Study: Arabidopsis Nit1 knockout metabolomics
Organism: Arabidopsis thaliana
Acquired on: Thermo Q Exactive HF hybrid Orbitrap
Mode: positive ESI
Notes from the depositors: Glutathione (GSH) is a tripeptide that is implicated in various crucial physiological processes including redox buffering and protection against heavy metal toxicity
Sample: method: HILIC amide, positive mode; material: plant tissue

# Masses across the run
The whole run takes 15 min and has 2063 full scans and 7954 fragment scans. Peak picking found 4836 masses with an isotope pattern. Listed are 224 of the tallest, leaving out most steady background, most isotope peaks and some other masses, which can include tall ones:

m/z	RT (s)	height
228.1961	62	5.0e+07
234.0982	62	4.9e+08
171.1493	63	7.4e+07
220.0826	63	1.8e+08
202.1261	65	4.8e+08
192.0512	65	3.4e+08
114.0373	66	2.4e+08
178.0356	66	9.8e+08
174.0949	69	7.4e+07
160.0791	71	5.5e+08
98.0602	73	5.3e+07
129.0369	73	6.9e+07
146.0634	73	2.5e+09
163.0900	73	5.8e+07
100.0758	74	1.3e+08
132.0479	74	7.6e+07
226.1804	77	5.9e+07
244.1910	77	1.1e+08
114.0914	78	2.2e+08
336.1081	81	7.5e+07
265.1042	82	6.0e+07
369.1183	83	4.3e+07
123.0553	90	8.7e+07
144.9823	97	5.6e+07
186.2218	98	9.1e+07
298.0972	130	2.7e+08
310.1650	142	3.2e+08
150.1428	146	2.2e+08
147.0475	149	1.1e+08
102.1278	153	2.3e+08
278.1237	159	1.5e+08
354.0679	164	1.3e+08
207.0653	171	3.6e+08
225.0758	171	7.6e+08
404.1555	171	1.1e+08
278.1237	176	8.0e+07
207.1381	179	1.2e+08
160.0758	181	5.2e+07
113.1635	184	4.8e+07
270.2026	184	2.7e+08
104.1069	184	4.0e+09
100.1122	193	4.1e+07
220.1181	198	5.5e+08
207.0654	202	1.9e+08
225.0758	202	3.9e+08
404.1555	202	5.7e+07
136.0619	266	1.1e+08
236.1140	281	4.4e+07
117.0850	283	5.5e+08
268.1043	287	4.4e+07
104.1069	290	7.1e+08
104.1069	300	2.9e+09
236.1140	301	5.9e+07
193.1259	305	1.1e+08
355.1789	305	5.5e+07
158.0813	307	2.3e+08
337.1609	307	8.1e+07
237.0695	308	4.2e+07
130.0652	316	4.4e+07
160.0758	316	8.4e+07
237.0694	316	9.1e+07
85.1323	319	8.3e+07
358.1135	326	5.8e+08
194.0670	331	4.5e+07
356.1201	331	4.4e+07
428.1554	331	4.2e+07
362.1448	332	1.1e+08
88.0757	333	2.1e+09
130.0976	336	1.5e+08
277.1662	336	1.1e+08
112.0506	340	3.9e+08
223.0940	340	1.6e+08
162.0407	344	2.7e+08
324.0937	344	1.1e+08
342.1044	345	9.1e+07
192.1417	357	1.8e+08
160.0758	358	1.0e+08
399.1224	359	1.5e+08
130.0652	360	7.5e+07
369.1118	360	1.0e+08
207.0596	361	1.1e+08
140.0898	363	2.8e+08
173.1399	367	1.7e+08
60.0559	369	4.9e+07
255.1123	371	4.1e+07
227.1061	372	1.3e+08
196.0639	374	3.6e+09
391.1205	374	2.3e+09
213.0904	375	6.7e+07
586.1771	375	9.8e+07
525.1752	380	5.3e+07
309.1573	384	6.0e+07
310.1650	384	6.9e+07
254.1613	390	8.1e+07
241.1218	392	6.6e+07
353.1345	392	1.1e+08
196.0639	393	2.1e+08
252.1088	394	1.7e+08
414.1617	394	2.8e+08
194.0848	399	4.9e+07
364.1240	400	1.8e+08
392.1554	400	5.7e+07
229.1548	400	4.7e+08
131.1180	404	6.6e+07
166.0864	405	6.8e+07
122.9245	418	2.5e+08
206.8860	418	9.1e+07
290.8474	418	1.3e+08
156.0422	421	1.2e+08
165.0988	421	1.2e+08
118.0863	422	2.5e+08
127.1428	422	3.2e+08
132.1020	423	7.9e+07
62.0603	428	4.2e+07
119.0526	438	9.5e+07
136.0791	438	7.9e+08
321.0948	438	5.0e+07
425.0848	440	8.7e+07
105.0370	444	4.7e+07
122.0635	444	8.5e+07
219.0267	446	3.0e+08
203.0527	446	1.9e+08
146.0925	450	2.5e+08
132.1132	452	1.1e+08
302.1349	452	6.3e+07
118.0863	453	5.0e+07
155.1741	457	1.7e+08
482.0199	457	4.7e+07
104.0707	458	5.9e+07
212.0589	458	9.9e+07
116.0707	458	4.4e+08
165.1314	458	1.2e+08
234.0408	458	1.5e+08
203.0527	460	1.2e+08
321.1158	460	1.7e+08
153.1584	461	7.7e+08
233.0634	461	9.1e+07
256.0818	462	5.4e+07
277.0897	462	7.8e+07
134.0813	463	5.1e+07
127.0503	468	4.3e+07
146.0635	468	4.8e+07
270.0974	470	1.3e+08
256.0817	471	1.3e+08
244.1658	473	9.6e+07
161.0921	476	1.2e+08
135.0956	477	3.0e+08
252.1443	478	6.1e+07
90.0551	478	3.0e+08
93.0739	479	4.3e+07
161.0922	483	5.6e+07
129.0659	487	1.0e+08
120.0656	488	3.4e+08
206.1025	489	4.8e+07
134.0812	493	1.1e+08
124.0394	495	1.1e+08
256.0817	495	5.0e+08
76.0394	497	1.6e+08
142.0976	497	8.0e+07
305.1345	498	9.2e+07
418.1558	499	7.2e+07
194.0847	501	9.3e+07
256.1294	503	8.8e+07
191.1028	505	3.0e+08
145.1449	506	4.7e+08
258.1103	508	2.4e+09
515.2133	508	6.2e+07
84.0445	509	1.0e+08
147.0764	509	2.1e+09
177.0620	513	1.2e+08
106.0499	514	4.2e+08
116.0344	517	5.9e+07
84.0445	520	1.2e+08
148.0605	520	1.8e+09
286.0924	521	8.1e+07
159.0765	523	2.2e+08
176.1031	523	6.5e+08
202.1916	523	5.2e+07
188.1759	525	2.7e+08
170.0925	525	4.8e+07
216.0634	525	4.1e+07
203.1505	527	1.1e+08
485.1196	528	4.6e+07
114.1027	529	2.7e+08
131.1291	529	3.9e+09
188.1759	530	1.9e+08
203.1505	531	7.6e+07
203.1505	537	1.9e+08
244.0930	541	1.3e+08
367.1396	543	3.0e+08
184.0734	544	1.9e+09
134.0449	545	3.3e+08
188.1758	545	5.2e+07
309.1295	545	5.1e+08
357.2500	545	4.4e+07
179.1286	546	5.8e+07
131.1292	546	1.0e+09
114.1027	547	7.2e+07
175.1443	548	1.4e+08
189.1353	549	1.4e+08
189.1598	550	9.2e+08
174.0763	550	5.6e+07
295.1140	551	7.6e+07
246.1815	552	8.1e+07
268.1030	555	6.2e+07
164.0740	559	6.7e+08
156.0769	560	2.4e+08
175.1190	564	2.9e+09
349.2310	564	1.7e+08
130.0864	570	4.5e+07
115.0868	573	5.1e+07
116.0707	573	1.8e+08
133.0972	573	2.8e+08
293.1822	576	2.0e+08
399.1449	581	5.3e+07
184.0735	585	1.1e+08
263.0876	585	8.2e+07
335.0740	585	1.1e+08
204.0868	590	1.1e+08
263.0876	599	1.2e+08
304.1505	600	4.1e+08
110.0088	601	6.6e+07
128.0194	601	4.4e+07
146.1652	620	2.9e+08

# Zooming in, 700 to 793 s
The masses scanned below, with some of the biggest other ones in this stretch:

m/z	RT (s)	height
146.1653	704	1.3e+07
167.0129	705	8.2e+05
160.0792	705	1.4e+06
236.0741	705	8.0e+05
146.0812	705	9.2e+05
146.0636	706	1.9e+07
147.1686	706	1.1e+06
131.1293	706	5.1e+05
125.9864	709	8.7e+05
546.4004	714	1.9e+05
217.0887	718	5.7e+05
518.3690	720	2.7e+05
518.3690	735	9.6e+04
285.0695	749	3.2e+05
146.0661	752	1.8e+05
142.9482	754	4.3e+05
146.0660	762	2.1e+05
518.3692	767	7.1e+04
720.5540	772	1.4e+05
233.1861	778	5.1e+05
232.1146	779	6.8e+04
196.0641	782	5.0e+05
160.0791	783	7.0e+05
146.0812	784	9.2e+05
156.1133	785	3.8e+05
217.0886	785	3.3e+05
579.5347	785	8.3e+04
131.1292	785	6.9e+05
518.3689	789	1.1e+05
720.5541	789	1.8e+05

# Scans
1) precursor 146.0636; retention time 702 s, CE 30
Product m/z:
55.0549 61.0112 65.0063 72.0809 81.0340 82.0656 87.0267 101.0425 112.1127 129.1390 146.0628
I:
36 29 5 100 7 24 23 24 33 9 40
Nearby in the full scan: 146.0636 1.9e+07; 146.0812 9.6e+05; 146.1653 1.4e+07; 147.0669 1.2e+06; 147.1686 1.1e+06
Likely formula C6H11NOS ([M+H]+, ion C6H12NOS+). (p = 0.82). Class: Sulfoxides.
Annotated peaks:
- m/z 146.0628 C6H12NOS+ precursor
- m/z 101.0425 C5H9S+
- m/z 87.0267 C4H7S+
- m/z 82.0656 C5H8N+
- m/z 81.0340 C5H5O+
- m/z 72.0809 C4H10N+
- m/z 65.0063 CH5OS+
- m/z 61.0112 C2H5S+
- m/z 55.0549 C4H7+
Chance of each structure for C6H11NOS [M+H]+:
- 5-methylsulfinylpentyl nitrile, C[S+]([O-])CCCCC#N 0.54
- something else 0.46

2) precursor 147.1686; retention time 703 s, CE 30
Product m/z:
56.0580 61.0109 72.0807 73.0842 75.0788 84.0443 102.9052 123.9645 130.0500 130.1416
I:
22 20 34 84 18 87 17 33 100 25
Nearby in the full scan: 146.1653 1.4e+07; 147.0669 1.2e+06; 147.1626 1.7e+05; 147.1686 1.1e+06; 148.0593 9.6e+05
Composition C7H20N3+; not identified further. The selected precursor is its M+1 isotope peak. The spectrum may be mixed.

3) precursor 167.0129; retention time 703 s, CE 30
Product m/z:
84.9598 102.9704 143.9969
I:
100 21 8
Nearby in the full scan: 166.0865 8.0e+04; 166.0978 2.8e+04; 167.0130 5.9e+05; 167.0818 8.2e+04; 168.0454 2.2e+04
Likely inorganic or metal-containing ion. (p = 0.80)

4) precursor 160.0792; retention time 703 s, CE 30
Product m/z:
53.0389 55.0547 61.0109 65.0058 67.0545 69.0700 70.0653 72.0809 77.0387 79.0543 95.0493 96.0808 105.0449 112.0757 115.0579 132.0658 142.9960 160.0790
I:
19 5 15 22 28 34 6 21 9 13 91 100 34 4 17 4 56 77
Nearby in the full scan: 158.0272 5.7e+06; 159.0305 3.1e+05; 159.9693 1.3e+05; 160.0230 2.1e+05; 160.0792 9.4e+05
Tentatively 6-methylsulfinylhexanenitrile, C[S+]([O-])CCCCCC#N (C7H13NOS, [M+H]+). (p = 0.52).
Annotated peaks:
- m/z 160.0790 C7H14NOS+ precursor
- m/z 115.0579 C6H11S+
- m/z 112.0757 C6H10NO+
- m/z 96.0808 C6H10N+
- m/z 95.0493 C6H7O+
- m/z 79.0543 C6H7+
- m/z 77.0387 C6H5+
- m/z 72.0809 C4H10N+
- m/z 70.0653 C4H8N+
- m/z 69.0700 C5H9+
- m/z 67.0545 C5H7+
- m/z 65.0058 CH5OS+
- m/z 61.0109 C2H5S+
- m/z 55.0547 C4H7+
- m/z 53.0389 C4H5+
Chance of each structure for C7H13NOS [M+H]+:
- 6-methylsulfinylhexanenitrile, C[S+]([O-])CCCCCC#N 0.52
- 6-(methylthio)hexanenitrile oxide, CSCCCCCC#[N+][O-] 0.07
- something else 0.41

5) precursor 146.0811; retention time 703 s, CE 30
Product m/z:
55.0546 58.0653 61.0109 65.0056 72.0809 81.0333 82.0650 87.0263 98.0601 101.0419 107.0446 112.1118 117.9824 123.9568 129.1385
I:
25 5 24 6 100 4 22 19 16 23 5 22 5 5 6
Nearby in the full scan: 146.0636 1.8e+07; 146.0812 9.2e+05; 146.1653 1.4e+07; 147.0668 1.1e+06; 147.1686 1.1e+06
Likely formula C6H11NO3 ([M+H]+, ion C6H12NO3+). (p = 0.82) Class: Carboxylic acids and derivatives. This scan alone may not settle the call. The spectrum may be mixed.
Annotated peaks:
- m/z 98.0601 C5H8NO+
- m/z 82.0650 C5H8N+
- m/z 81.0333 C5H5O+
- m/z 72.0809 C4H10N+
- m/z 58.0653 C3H8N+
- m/z 55.0546 C4H7+
Chance of each structure for C6H11NO3 [M+H]+:
- 2-formamido-3-methylbutanoic acid, CC(C)C(NC=O)C(=O)O 0.06
- 3-amino-4-methyl-2-oxopentanoic acid, CC(C)C(N)C(=O)C(=O)O 0.04
- N-Isobutyrylglycine, CC(C)C(=O)NCC(=O)O 0.04
- something else 0.86

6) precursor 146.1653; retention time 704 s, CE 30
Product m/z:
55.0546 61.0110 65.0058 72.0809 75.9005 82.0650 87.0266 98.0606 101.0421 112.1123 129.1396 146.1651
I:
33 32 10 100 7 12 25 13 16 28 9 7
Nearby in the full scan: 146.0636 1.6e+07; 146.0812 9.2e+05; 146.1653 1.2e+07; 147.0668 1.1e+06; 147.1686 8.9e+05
[M+H]+ of C7H19N3, probably spermidine, NCCCCNCCCN. (p = 0.79) Class: Organonitrogen compounds. This scan alone may not settle the call. The spectrum may be mixed.
Annotated peaks:
- m/z 146.1651 C7H20N3+ precursor
- m/z 129.1396 C7H17N2+
- m/z 72.0809 C4H10N+ from *CCCCN
- m/z 55.0546 C4H7+
Chance of each structure for C7H19N3 [M+H]+:
- spermidine, NCCCCNCCCN 0.79
- something else 0.21

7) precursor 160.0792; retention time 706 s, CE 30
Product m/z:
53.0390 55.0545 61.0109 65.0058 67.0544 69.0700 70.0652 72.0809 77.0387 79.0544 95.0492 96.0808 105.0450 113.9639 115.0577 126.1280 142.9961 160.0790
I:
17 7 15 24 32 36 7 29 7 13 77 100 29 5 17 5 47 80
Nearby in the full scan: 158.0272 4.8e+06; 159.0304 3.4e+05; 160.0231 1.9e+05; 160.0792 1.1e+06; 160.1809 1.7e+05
Tentatively 6-methylsulfinylhexanenitrile, C[S+]([O-])CCCCCC#N (C7H13NOS, [M+H]+). (p = 0.51).
Annotated peaks:
- m/z 160.0790 C7H14NOS+ precursor
- m/z 115.0577 C6H11S+
- m/z 96.0808 C6H10N+
- m/z 95.0492 C6H7O+
- m/z 79.0544 C6H7+
- m/z 77.0387 C6H5+
- m/z 72.0809 C4H10N+
- m/z 70.0652 C4H8N+
- m/z 69.0700 C5H9+
- m/z 67.0544 C5H7+
- m/z 65.0058 CH5OS+
- m/z 61.0109 C2H5S+
- m/z 55.0545 C4H7+
- m/z 53.0390 C4H5+
Chance of each structure for C7H13NOS [M+H]+:
- 6-methylsulfinylhexanenitrile, C[S+]([O-])CCCCCC#N 0.51
- 6-(methylthio)hexanenitrile oxide, CSCCCCCC#[N+][O-] 0.07
- something else 0.42

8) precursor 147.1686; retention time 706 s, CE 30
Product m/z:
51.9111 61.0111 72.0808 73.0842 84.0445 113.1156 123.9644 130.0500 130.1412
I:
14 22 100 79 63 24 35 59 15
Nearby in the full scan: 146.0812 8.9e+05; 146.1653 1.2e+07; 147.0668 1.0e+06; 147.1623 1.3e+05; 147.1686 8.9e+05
Composition C7H20N3+; not identified further. The selected precursor is its M+1 isotope peak. The spectrum may be mixed.

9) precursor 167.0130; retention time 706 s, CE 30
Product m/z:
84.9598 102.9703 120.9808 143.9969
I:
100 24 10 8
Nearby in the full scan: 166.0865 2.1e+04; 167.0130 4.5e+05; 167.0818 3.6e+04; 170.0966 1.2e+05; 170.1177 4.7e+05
Likely inorganic or metal-containing ion. (p = 0.80)

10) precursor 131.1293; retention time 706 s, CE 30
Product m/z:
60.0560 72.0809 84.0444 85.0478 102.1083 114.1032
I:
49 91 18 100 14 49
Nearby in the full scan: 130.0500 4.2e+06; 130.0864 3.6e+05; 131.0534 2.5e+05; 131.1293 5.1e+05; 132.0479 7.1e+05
Tentatively Agmatine, N=C(N)NCCCCN (C5H14N4, [M+H]+). (p = 0.69).
Annotated peaks:
- m/z 114.1032 C5H12N3+
- m/z 72.0809 C4H10N+
Chance of each structure for C5H14N4 [M+H]+:
- Agmatine, N=C(N)NCCCCN 0.69
- something else 0.31

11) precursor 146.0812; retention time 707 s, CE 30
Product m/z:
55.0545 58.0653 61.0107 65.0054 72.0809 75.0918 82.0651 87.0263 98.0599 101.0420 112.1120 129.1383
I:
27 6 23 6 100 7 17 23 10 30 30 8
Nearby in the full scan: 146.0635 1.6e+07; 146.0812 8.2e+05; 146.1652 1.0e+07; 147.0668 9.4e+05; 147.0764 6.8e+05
Likely formula C6H11NO3 ([M+H]+, ion C6H12NO3+). (p = 0.89) Class: Carboxylic acids and derivatives. The spectrum may be mixed.
Annotated peaks:
- m/z 98.0599 C5H8NO+
- m/z 82.0651 C5H8N+
- m/z 72.0809 C4H10N+
- m/z 58.0653 C3H8N+
- m/z 55.0545 C4H7+

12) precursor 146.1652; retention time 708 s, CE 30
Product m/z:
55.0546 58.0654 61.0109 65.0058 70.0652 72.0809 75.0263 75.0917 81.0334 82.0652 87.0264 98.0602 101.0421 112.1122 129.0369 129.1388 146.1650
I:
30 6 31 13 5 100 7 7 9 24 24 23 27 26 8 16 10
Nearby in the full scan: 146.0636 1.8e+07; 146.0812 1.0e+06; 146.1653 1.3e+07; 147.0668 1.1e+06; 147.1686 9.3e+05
Tentatively spermidine, NCCCCNCCCN (C7H19N3, [M+H]+). The spectrum may be mixed.

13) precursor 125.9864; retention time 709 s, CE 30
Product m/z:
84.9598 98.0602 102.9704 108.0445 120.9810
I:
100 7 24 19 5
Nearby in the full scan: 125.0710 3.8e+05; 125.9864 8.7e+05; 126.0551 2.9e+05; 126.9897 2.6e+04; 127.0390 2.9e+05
Reads as calcium adduct ion (CaC3H4NO2+). (p = 0.65)

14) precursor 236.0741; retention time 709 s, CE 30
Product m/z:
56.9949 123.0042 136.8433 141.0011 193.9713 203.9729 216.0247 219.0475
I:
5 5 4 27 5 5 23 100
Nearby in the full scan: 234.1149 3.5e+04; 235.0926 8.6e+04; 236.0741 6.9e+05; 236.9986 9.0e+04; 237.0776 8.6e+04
Tentative composition C12H14NO2S+. (p = 0.51).
Annotated peaks:
- m/z 219.0475 C12H11O2S+
- m/z 141.0011 C6H5O2S+

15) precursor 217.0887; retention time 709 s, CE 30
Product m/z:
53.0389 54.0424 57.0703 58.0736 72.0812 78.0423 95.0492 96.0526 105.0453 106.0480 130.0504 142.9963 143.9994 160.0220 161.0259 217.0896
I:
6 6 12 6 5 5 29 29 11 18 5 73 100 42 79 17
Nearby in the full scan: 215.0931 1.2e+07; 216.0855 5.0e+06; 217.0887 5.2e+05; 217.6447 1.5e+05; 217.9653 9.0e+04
Reads as magnesium adduct ion (MgC4H16N3O4Na+). (p = 0.55)

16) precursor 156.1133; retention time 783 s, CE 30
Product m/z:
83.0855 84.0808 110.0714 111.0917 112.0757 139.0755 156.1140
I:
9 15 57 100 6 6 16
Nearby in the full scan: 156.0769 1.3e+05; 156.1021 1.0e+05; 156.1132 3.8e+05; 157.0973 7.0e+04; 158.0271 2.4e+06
Likely formula C7H13N3O ([M+H]+, ion C7H14N3O+). (p = 0.70). Class: Carboxylic acids and derivatives.
Annotated peaks:
- m/z 156.1140 C7H14N3O+ precursor
- m/z 111.0917 C6H11N2+
- m/z 110.0714 C5H8N3+
- m/z 84.0808 C5H10N+
- m/z 83.0855 C6H11+

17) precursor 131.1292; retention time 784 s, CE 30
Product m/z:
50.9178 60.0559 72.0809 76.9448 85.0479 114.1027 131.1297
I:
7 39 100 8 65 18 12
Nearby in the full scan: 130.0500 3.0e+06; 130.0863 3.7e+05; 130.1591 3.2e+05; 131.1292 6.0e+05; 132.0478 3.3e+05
Tentatively Agmatine, N=C(N)NCCCCN (C5H14N4, [M+H]+). (p = 0.69). Class: Organonitrogen compounds.
Annotated peaks:
- m/z 131.1297 C5H15N4+ precursor
- m/z 114.1027 C5H12N3+
- m/z 72.0809 C4H10N+
Chance of each structure for C5H14N4 [M+H]+:
- Agmatine, N=C(N)NCCCCN 0.69
- something else 0.31

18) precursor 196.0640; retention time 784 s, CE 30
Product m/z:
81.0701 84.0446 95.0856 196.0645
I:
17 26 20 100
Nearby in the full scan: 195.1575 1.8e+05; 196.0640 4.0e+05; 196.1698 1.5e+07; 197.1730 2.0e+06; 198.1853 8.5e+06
[M+H]+ of C6H13NO4S, probably MES, O=S(=O)(O)CCN1CCOCC1. This scan alone may not settle the call. (p = 0.88) The spectrum may be mixed.
Annotated peaks:
- m/z 196.0645 C6H14NO4S+ precursor
- m/z 84.0446 C4H6NO+
- m/z 81.0701 C6H9+
Chance of each structure for C6H13NO4S [M+H]+:
- MES, O=S(=O)(O)CCN1CCOCC1 0.88
- something else 0.12

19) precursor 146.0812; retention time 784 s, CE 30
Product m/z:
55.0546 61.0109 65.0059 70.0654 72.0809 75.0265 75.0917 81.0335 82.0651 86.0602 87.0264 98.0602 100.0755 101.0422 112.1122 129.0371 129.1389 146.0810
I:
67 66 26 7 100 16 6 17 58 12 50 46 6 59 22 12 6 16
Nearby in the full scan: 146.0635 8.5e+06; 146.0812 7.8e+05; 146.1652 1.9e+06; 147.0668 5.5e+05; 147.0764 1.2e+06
Likely formula C6H11NO3 ([M+H]+, ion C6H12NO3+). (p = 0.88) Class: Carboxylic acids and derivatives. The spectrum may be mixed.
Annotated peaks:
- m/z 146.0810 C6H12NO3+ precursor
- m/z 100.0755 C5H10NO+
- m/z 98.0602 C5H8NO+
- m/z 86.0602 C4H8NO+
- m/z 82.0651 C5H8N+
- m/z 81.0335 C5H5O+
- m/z 72.0809 C4H10N+
- m/z 70.0654 C4H8N+
- m/z 55.0546 C4H7+
Chance of each structure for C6H11NO3 [M+H]+:
- 2-formamido-3-methylbutanoic acid, CC(C)C(NC=O)C(=O)O 0.07
- 3-amino-4-methyl-2-oxopentanoic acid, CC(C)C(N)C(=O)C(=O)O 0.05
- N-Isobutyrylglycine, CC(C)C(=O)NCC(=O)O 0.04
- something else 0.84

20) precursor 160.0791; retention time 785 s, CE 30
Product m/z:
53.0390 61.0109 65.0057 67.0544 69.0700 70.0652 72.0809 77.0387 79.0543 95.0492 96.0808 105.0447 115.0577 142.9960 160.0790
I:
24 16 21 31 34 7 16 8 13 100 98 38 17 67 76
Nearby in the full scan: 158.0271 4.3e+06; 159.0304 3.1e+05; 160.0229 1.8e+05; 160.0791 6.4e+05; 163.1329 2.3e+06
Tentatively 6-methylsulfinylhexanenitrile, C[S+]([O-])CCCCCC#N (C7H13NOS, [M+H]+). (p = 0.52).
Annotated peaks:
- m/z 160.0790 C7H14NOS+ precursor
- m/z 115.0577 C6H11S+
- m/z 96.0808 C6H10N+
- m/z 95.0492 C6H7O+
- m/z 79.0543 C6H7+
- m/z 77.0387 C6H5+
- m/z 72.0809 C4H10N+
- m/z 70.0652 C4H8N+
- m/z 69.0700 C5H9+
- m/z 67.0544 C5H7+
- m/z 65.0057 CH5OS+
- m/z 61.0109 C2H5S+
- m/z 53.0390 C4H5+
Chance of each structure for C7H13NOS [M+H]+:
- 6-methylsulfinylhexanenitrile, C[S+]([O-])CCCCCC#N 0.52
- 6-(methylthio)hexanenitrile oxide, CSCCCCCC#[N+][O-] 0.07
- something else 0.41

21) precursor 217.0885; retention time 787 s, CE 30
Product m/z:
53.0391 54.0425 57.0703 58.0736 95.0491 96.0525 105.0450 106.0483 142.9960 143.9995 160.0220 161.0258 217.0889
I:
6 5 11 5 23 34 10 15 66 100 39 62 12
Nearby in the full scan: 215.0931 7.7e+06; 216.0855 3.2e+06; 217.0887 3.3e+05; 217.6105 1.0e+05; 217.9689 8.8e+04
Reads as magnesium adduct ion (MgC4H16N3O4Na+). (p = 0.55)

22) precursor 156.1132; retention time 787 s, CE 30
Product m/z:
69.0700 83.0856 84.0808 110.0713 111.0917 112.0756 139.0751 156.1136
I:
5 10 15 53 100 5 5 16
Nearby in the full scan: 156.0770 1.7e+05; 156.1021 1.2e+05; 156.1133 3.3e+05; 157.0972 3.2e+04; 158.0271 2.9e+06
Likely formula C7H13N3O ([M+H]+, ion C7H14N3O+). (p = 0.70). Class: Carboxylic acids and derivatives.
Annotated peaks:
- m/z 156.1136 C7H14N3O+ precursor
- m/z 111.0917 C6H11N2+
- m/z 110.0713 C5H8N3+
- m/z 84.0808 C5H10N+
- m/z 83.0856 C6H11+
- m/z 69.0700 C5H9+

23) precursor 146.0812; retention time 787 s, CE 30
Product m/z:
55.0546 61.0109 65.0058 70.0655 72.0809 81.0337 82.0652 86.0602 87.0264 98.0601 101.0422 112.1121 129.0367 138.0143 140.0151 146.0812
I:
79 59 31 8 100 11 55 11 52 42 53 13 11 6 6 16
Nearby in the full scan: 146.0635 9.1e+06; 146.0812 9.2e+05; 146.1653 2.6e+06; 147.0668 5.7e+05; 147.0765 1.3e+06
[M+H]+ of C6H11NO3; a weak lead is N-Isobutyrylglycine, CC(C)C(=O)NCC(=O)O or something close to it. (p = 0.64) The spectrum may be mixed.
Annotated peaks:
- m/z 146.0812 C6H12NO3+ precursor
- m/z 98.0601 C5H8NO+
- m/z 86.0602 C4H8NO+
- m/z 82.0652 C5H8N+
- m/z 81.0337 C5H5O+
- m/z 72.0809 C4H10N+
- m/z 70.0655 C4H8N+
- m/z 55.0546 C4H7+
Chance of each structure for C6H11NO3 [M+H]+:
- N-Isobutyrylglycine, CC(C)C(=O)NCC(=O)O 0.26
- O=C(O)C1CCC(O)CN1 0.04
- something else 0.70

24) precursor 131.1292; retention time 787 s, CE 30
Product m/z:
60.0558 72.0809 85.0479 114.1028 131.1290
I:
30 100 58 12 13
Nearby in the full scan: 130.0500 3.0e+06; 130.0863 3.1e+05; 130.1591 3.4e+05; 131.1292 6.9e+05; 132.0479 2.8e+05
Tentatively Agmatine, N=C(N)NCCCCN (C5H14N4, [M+H]+). (p = 0.69).
Annotated peaks:
- m/z 131.1290 C5H15N4+ precursor
- m/z 114.1028 C5H12N3+
- m/z 72.0809 C4H10N+
Chance of each structure for C5H14N4 [M+H]+:
- Agmatine, N=C(N)NCCCCN 0.69
- something else 0.31

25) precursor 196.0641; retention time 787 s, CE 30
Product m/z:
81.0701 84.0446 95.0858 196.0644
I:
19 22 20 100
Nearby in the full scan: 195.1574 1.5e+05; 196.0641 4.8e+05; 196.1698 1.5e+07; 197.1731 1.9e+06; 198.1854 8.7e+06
[M+H]+ of C6H13NO4S, probably MES, O=S(=O)(O)CCN1CCOCC1. This scan alone may not settle the call. (p = 0.88) The spectrum may be mixed.
Annotated peaks:
- m/z 196.0644 C6H14NO4S+ precursor
- m/z 84.0446 C4H6NO+
- m/z 81.0701 C6H9+
Chance of each structure for C6H13NO4S [M+H]+:
- MES, O=S(=O)(O)CCN1CCOCC1 0.88
- something else 0.12

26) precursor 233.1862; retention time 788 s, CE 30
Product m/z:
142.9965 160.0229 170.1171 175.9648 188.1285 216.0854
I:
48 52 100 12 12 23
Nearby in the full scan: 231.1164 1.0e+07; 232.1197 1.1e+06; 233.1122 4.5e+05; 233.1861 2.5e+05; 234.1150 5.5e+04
Tentative composition C11H25N2O3+. Some main peaks are unassigned, so the spectrum may be mixed. The spectrum may be mixed.

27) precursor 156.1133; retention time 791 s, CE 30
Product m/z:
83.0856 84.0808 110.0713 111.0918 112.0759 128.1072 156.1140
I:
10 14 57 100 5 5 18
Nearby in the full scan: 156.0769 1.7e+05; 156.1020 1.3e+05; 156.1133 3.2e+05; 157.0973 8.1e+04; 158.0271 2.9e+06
Likely formula C7H13N3O ([M+H]+, ion C7H14N3O+). (p = 0.70). Class: Carboxylic acids and derivatives.
Annotated peaks:
- m/z 156.1140 C7H14N3O+ precursor
- m/z 111.0918 C6H11N2+
- m/z 110.0713 C5H8N3+
- m/z 84.0808 C5H10N+
- m/z 83.0856 C6H11+

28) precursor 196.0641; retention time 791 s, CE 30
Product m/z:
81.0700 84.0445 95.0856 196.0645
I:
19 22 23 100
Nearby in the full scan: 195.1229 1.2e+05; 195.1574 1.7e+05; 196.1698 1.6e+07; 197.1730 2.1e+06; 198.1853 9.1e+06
Tentative composition C6H14NO4S+. This scan alone may not settle the call. (p = 0.87) The spectrum may be mixed.
Annotated peaks:
- m/z 196.0645 C6H14NO4S+ precursor
- m/z 84.0445 C4H6NO+
- m/z 81.0700 C6H9+

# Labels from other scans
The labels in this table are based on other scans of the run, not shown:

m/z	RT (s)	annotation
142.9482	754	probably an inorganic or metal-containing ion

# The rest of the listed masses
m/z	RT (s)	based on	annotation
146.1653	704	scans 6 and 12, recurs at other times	likely spermidine, C7H19N3 [M+H]+ (the spectrum may be mixed) (perhaps background, or a peak's tail)
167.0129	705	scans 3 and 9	probably an inorganic or metal-containing ion
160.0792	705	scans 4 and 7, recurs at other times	tentatively 6-methylsulfinylhexanenitrile, C7H13NOS [M+H]+ (perhaps background, or a peak's tail)
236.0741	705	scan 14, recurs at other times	tentatively C12H14NO2S+ (perhaps background, or a peak's tail)
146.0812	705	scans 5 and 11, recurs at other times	probably C6H11NO3 [M+H]+ (the spectrum may be mixed) (perhaps background, or a peak's tail)
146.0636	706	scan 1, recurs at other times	probably C6H11NOS [M+H]+ (perhaps background, or a peak's tail)
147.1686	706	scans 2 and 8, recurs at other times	perhaps an isotope peak of C7H20N3+ (perhaps background, or a peak's tail)
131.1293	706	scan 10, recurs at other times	tentatively Agmatine, C5H14N4 [M+H]+ (perhaps background, or a peak's tail)
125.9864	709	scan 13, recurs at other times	probably a calcium adduct ion (perhaps background, or a peak's tail)
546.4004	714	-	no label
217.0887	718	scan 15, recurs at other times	probably a magnesium adduct ion (perhaps background, or a peak's tail)
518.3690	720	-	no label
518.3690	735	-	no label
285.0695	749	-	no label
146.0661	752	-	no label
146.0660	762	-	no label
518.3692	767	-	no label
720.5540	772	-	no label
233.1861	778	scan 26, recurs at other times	tentatively C11H25N2O3+ (the spectrum may be mixed) (perhaps background, or a peak's tail)
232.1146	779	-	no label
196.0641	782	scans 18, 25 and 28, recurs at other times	likely MES, C6H13NO4S [M+H]+ (the spectrum may be mixed), usually a lab contaminant (perhaps background, or a peak's tail)
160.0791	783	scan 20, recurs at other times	tentatively 6-methylsulfinylhexanenitrile, C7H13NOS [M+H]+ (perhaps background, or a peak's tail)
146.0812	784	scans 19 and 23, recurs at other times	tentatively N-Isobutyrylglycine or an isomer, C6H11NO3 [M+H]+ (the spectrum may be mixed) (perhaps background, or a peak's tail)
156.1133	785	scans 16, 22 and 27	probably C7H13N3O [M+H]+
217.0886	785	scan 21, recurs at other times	probably a magnesium adduct ion (perhaps background, or a peak's tail)
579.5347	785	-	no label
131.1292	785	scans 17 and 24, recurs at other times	tentatively Agmatine, C5H14N4 [M+H]+ (perhaps background, or a peak's tail)
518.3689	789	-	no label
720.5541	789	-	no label